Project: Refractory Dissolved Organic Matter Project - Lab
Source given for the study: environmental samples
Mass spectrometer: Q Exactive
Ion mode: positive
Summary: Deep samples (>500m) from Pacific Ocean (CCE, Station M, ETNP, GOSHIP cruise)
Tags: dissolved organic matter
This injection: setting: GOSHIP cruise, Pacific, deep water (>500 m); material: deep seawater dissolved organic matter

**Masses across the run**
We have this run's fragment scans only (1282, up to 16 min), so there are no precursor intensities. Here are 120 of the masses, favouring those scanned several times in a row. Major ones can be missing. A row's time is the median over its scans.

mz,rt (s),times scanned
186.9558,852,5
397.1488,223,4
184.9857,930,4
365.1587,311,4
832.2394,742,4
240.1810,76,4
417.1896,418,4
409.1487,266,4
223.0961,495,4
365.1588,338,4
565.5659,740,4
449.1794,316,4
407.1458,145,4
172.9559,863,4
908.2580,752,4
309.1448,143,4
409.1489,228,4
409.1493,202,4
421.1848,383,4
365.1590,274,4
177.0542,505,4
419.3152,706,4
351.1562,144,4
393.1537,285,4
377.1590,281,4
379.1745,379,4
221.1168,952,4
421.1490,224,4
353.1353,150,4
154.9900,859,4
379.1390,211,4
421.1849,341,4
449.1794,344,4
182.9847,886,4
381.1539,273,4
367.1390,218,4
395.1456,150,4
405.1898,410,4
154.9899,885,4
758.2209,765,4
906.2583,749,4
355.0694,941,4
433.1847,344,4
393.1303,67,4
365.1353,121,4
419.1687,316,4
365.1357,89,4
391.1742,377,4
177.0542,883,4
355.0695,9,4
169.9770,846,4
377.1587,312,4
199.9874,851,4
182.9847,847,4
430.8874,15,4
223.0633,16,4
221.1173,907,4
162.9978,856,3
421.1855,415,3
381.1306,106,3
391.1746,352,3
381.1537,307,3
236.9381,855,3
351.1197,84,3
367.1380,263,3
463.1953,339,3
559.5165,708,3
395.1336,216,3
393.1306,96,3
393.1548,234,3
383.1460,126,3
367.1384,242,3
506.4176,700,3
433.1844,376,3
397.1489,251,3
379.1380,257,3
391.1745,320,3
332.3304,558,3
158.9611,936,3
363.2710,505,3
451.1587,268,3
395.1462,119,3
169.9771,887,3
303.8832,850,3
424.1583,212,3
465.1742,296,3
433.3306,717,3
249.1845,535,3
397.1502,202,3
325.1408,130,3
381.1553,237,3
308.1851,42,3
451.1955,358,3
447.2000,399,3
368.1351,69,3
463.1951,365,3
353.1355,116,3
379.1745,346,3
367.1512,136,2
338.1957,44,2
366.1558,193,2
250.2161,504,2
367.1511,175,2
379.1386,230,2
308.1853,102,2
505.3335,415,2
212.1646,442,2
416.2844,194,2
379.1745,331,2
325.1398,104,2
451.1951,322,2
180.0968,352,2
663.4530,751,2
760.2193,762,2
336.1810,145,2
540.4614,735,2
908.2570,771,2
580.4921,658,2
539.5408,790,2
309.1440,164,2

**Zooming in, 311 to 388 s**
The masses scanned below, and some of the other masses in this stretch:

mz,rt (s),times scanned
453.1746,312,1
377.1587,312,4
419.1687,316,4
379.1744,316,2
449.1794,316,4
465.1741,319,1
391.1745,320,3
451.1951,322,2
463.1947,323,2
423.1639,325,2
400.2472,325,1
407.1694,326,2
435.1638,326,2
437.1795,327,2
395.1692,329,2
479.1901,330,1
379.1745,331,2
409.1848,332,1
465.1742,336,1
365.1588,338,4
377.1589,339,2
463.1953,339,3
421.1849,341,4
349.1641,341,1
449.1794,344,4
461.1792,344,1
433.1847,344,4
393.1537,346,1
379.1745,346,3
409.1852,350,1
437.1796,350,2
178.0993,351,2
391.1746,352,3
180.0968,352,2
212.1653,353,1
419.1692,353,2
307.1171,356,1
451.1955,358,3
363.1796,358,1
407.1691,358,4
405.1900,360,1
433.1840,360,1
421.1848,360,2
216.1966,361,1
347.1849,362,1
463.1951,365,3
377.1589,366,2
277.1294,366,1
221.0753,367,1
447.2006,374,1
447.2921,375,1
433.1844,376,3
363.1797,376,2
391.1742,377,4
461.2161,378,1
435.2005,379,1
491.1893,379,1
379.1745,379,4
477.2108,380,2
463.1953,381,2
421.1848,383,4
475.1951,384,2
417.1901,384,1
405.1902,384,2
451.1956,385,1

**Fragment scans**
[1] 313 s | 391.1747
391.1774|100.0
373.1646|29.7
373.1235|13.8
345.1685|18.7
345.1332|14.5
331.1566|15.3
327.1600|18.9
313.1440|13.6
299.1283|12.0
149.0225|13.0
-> Mass differences fit CH2O2 to 345.1685, C2H6O to 345.1332.

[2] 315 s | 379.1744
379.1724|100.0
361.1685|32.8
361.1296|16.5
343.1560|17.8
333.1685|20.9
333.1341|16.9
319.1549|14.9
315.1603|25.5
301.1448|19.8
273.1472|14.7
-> Tentative composition C20H27O7+. A better scan would help confirm this.

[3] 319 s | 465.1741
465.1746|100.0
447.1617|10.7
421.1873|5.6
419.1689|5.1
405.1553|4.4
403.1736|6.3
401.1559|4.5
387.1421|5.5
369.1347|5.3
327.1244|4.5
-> Tentative composition C23H29O10+.

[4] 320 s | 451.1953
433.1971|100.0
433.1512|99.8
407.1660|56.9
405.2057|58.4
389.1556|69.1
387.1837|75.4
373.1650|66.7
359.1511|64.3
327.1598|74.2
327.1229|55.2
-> Tentative composition C23H31O9+. A better scan would help confirm this.

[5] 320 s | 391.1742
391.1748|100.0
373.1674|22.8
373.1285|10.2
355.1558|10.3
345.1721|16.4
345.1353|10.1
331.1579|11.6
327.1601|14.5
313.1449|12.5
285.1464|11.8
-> Ion formula C21H27O7+; adduct and structure open. A better scan would help confirm this.

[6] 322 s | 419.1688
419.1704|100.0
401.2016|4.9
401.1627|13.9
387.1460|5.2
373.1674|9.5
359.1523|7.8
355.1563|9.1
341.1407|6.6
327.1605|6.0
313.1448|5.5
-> Tentative composition C22H27O8+.

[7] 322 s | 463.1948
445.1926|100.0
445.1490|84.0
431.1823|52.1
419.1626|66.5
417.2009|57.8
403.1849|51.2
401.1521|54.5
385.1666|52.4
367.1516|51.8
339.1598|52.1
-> Tentative composition C24H31O9+.

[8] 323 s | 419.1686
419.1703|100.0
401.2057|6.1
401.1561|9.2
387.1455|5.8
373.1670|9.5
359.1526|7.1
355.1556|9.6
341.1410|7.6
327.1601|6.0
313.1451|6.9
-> Ion formula C22H27O8+; adduct and structure open. A better scan would help confirm this.

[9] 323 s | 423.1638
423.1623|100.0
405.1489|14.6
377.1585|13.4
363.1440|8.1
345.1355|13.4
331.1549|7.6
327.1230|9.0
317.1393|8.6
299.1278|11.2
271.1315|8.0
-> Likely formula C21H26O9 ([M+H]+, ion C21H27O9+).

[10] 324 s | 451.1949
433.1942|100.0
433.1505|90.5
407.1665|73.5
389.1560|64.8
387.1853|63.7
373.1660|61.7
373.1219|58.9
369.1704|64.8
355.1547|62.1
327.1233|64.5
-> Tentative composition C23H31O9+. A better scan would help confirm this.

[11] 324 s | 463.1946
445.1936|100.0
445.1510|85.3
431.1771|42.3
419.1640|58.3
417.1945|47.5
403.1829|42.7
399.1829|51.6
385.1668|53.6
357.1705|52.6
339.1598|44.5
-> Tentative composition C24H31O9+. A better scan would help confirm this.

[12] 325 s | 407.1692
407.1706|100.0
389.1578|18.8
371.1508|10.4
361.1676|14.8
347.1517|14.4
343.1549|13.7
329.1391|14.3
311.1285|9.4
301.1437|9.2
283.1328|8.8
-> Likely formula C21H26O8 ([M+H]+, ion C21H27O8+).

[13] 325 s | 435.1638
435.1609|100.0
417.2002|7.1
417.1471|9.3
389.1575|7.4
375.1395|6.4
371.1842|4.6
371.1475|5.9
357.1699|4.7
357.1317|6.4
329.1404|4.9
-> Tentative composition C22H27O9+. A better scan would help confirm this.
Peak assignments:
  357.1317: C20H21O6+ loss of C2H6O3
  371.1475: C21H23O6+ loss of CH2O2 + H2O
  389.1575: C21H25O7+ loss of CH2O2
  435.1609: C22H27O9+ precursor

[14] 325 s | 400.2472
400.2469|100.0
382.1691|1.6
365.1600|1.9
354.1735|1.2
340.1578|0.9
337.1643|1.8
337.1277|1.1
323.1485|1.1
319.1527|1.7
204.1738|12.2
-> Formula candidates: C24H34NO4+, score 0.09.

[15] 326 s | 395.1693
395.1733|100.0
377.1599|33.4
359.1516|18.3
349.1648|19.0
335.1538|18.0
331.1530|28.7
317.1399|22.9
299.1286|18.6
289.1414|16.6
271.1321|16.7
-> Formula candidates: C21H23N4O4+, score 0.12. Mass differences fit CH2O2 + H2O to 331.1530.

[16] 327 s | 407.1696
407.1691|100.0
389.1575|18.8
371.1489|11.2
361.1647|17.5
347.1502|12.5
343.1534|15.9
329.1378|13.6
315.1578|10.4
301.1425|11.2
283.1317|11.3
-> Likely formula C21H26O8 ([M+H]+, ion C21H27O8+).
Peak assignments:
  283.1317: C18H19O3+
  301.1425: C18H21O4+
  315.1578: C19H23O4+ loss of C2H4O4
  329.1378: C19H21O5+ loss of C2H6O3
  343.1534: C20H23O5+ loss of CH2O2 + H2O
  389.1575: C21H25O7+ loss of H2O
  407.1691: C21H27O8+ precursor

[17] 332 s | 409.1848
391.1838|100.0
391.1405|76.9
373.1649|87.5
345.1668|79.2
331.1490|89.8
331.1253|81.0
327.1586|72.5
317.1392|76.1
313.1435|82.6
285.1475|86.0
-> Likely formula C21H28O8 ([M+H]+, ion C21H29O8+).

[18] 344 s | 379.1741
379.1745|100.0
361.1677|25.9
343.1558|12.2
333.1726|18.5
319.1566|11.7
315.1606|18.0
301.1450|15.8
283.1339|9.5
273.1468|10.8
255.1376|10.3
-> Ion formula C20H27O7+; adduct and structure open. A better scan would help confirm this.

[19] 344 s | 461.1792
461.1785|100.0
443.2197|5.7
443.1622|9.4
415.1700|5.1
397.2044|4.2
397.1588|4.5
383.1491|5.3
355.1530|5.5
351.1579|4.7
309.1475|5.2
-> Tentative composition C24H29O9+. This ion alone may not settle the call.
Peak assignments:
  309.1475: C20H21O3+
  351.1579: C22H23O4+
  355.1530: C21H23O5+
  461.1785: C24H29O9+ precursor

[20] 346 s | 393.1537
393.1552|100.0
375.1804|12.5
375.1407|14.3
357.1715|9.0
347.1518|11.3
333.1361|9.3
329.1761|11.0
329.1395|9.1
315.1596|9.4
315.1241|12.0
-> Ion formula C20H25O8+; adduct and structure open. A better scan would help confirm this.

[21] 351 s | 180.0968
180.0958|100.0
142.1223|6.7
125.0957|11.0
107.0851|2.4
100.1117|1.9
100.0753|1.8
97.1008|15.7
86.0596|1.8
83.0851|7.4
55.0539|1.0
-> Fragments with one fitting formula: 107.0851 C8H11+.

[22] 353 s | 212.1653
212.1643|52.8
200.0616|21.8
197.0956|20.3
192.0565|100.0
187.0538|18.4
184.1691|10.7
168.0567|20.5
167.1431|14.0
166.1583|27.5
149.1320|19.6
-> Tentative composition C12H22NO2+.

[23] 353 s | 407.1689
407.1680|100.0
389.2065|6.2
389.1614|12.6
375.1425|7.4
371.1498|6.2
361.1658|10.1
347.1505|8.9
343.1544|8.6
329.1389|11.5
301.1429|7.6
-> Ion formula C21H27O8+; adduct and structure open. A better scan would help confirm this.

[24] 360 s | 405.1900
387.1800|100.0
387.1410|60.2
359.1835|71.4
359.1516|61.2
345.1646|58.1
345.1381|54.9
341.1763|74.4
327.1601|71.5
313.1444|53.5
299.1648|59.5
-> Mass differences fit CH2O2 to 359.1835.

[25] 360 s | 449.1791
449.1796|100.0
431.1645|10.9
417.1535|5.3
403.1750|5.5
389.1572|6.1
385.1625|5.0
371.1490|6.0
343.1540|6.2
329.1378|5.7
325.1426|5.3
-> Likely formula C23H28O9 ([M+H]+, ion C23H29O9+). A better scan would help confirm this.
Peak assignments:
  325.1426: C20H21O4+
  329.1378: C19H21O5+
  385.1625: C22H25O6+ loss of CH2O2 + H2O
  389.1572: C21H25O7+ loss of C2H4O2
  403.1750: C22H27O7+ loss of CH2O2
  417.1535: C22H25O8+ loss of CH4O
  449.1796: C23H29O9+ precursor

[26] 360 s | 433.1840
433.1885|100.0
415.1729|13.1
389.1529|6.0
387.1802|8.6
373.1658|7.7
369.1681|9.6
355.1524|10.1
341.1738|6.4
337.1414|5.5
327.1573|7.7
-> Formula candidates: C23H29O8+, score 0.89. Top candidate: [M+H]+ of C23H28O8. If C23H29O8+: fragments: 415.1729 C23H27O7+, 369.1681 C22H25O5+, 355.1524 C21H23O5+, 341.1738 C21H25O4+, 337.1414 C21H21O4+, 327.1573 C20H23O4+. Mass differences fit H2O to 415.1729, CH2O2 + H2O to 369.1681.

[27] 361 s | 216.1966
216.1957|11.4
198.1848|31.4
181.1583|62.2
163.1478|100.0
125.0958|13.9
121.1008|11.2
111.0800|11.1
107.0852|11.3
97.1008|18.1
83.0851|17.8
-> Mass differences fit H2O to 198.1848, H2O + NH3 to 181.1583. Fragments with one fitting formula: 97.1008 C7H13+, 83.0851 C6H11+.

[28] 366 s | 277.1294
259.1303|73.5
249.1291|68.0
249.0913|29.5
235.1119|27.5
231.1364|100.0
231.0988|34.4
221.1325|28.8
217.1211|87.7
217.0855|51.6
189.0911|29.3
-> Not annotated.

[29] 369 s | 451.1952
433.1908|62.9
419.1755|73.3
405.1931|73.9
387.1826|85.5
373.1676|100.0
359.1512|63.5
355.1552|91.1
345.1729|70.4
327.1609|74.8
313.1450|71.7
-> Ion formula C23H31O9+; adduct and structure open. A better scan would help confirm this.

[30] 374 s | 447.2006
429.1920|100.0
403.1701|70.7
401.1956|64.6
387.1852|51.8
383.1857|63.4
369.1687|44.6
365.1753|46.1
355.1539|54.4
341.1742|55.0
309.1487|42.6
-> Ion formula C24H31O8+; adduct and structure open. A better scan would help confirm this.

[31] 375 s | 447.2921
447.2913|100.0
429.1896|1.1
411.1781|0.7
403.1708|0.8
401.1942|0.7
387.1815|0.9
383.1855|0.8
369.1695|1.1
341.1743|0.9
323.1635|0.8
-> Ion formula C21H44NaO8+; adduct and structure open. This ion alone may not settle the call.

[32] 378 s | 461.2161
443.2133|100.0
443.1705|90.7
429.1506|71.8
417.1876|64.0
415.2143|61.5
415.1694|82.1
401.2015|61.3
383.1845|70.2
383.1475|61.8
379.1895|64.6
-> Tentative composition C25H33O8+.

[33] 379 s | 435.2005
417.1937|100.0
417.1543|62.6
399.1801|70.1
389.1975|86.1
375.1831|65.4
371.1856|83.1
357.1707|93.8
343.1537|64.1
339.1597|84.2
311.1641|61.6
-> Likely formula C23H30O8 ([M+H]+, ion C23H31O8+).

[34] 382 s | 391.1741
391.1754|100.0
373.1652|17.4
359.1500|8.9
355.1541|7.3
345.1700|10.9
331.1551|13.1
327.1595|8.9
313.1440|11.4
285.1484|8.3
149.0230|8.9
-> Ion formula C21H27O7+; adduct and structure open. A better scan would help confirm this.

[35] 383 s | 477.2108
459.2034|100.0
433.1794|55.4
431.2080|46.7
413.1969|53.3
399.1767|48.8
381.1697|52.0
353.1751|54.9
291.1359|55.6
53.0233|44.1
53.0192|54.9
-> Ion formula C25H33O9+; adduct and structure open.

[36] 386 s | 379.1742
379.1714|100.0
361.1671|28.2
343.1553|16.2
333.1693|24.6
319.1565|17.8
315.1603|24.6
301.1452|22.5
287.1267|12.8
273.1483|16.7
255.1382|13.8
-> Ion formula C20H27O7+; adduct and structure open. A better scan would help confirm this.

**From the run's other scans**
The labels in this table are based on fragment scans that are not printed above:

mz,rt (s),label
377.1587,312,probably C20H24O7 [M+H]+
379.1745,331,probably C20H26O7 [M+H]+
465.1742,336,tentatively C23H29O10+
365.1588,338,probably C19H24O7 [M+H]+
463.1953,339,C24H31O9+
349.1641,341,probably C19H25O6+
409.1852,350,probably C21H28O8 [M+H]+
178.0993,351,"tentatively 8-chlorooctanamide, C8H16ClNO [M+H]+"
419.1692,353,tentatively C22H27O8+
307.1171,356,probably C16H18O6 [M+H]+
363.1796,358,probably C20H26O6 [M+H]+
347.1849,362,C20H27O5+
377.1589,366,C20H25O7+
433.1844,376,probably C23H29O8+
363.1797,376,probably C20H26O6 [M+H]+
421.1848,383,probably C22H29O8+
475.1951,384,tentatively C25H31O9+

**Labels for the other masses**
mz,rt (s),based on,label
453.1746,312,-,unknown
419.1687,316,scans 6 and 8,tentatively C22H27O8+
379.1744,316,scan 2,tentatively C20H27O7+
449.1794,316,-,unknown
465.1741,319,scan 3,tentatively C23H29O10+
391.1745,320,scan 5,probably C21H27O7+
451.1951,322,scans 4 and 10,tentatively C23H31O9+
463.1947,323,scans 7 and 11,tentatively C24H31O9+
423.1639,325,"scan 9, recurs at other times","probably C21H26O9 [M+H]+ (perhaps background, or a peak's tail)"
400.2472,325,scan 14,unknown
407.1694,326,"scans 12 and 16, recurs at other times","probably C21H26O8 [M+H]+ (perhaps background, or a peak's tail)"
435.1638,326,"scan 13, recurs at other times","tentatively C22H27O9+ (perhaps background, or a peak's tail)"
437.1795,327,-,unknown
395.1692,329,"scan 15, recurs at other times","unknown (perhaps background, or a peak's tail)"
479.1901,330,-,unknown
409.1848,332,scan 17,probably C21H28O8 [M+H]+
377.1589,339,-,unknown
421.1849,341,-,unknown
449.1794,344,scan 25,probably C23H28O9 [M+H]+
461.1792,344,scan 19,tentatively C24H29O9+
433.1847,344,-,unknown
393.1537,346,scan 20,probably C20H25O8+
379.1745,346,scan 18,probably C20H27O7+
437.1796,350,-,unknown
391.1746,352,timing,probably [M+H-H2O]+ of the molecule that gives 409.1852 (C21H28O8)
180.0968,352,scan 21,unknown
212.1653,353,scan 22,tentatively C12H22NO2+
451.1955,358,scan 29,probably C23H31O9+
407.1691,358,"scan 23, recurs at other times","probably C21H27O8+ (perhaps background, or a peak's tail)"
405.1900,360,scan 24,unknown
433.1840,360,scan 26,unknown
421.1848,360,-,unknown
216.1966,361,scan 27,unknown
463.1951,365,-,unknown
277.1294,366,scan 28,unknown
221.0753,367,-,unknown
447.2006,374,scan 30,probably C24H31O8+
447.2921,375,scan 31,probably C21H44NaO8+
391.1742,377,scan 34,probably C21H27O7+
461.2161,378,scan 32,tentatively C25H33O8+
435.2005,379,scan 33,probably C23H30O8 [M+H]+
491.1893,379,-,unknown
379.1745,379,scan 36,probably C20H27O7+
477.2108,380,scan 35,probably C25H33O9+
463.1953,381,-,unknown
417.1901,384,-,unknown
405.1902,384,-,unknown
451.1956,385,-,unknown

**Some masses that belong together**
- At 350 s, 2 masses probably come from one molecule, C21H28O8: 409.1852 [M+H]+ and 391.1746 [M+H-H2O]+.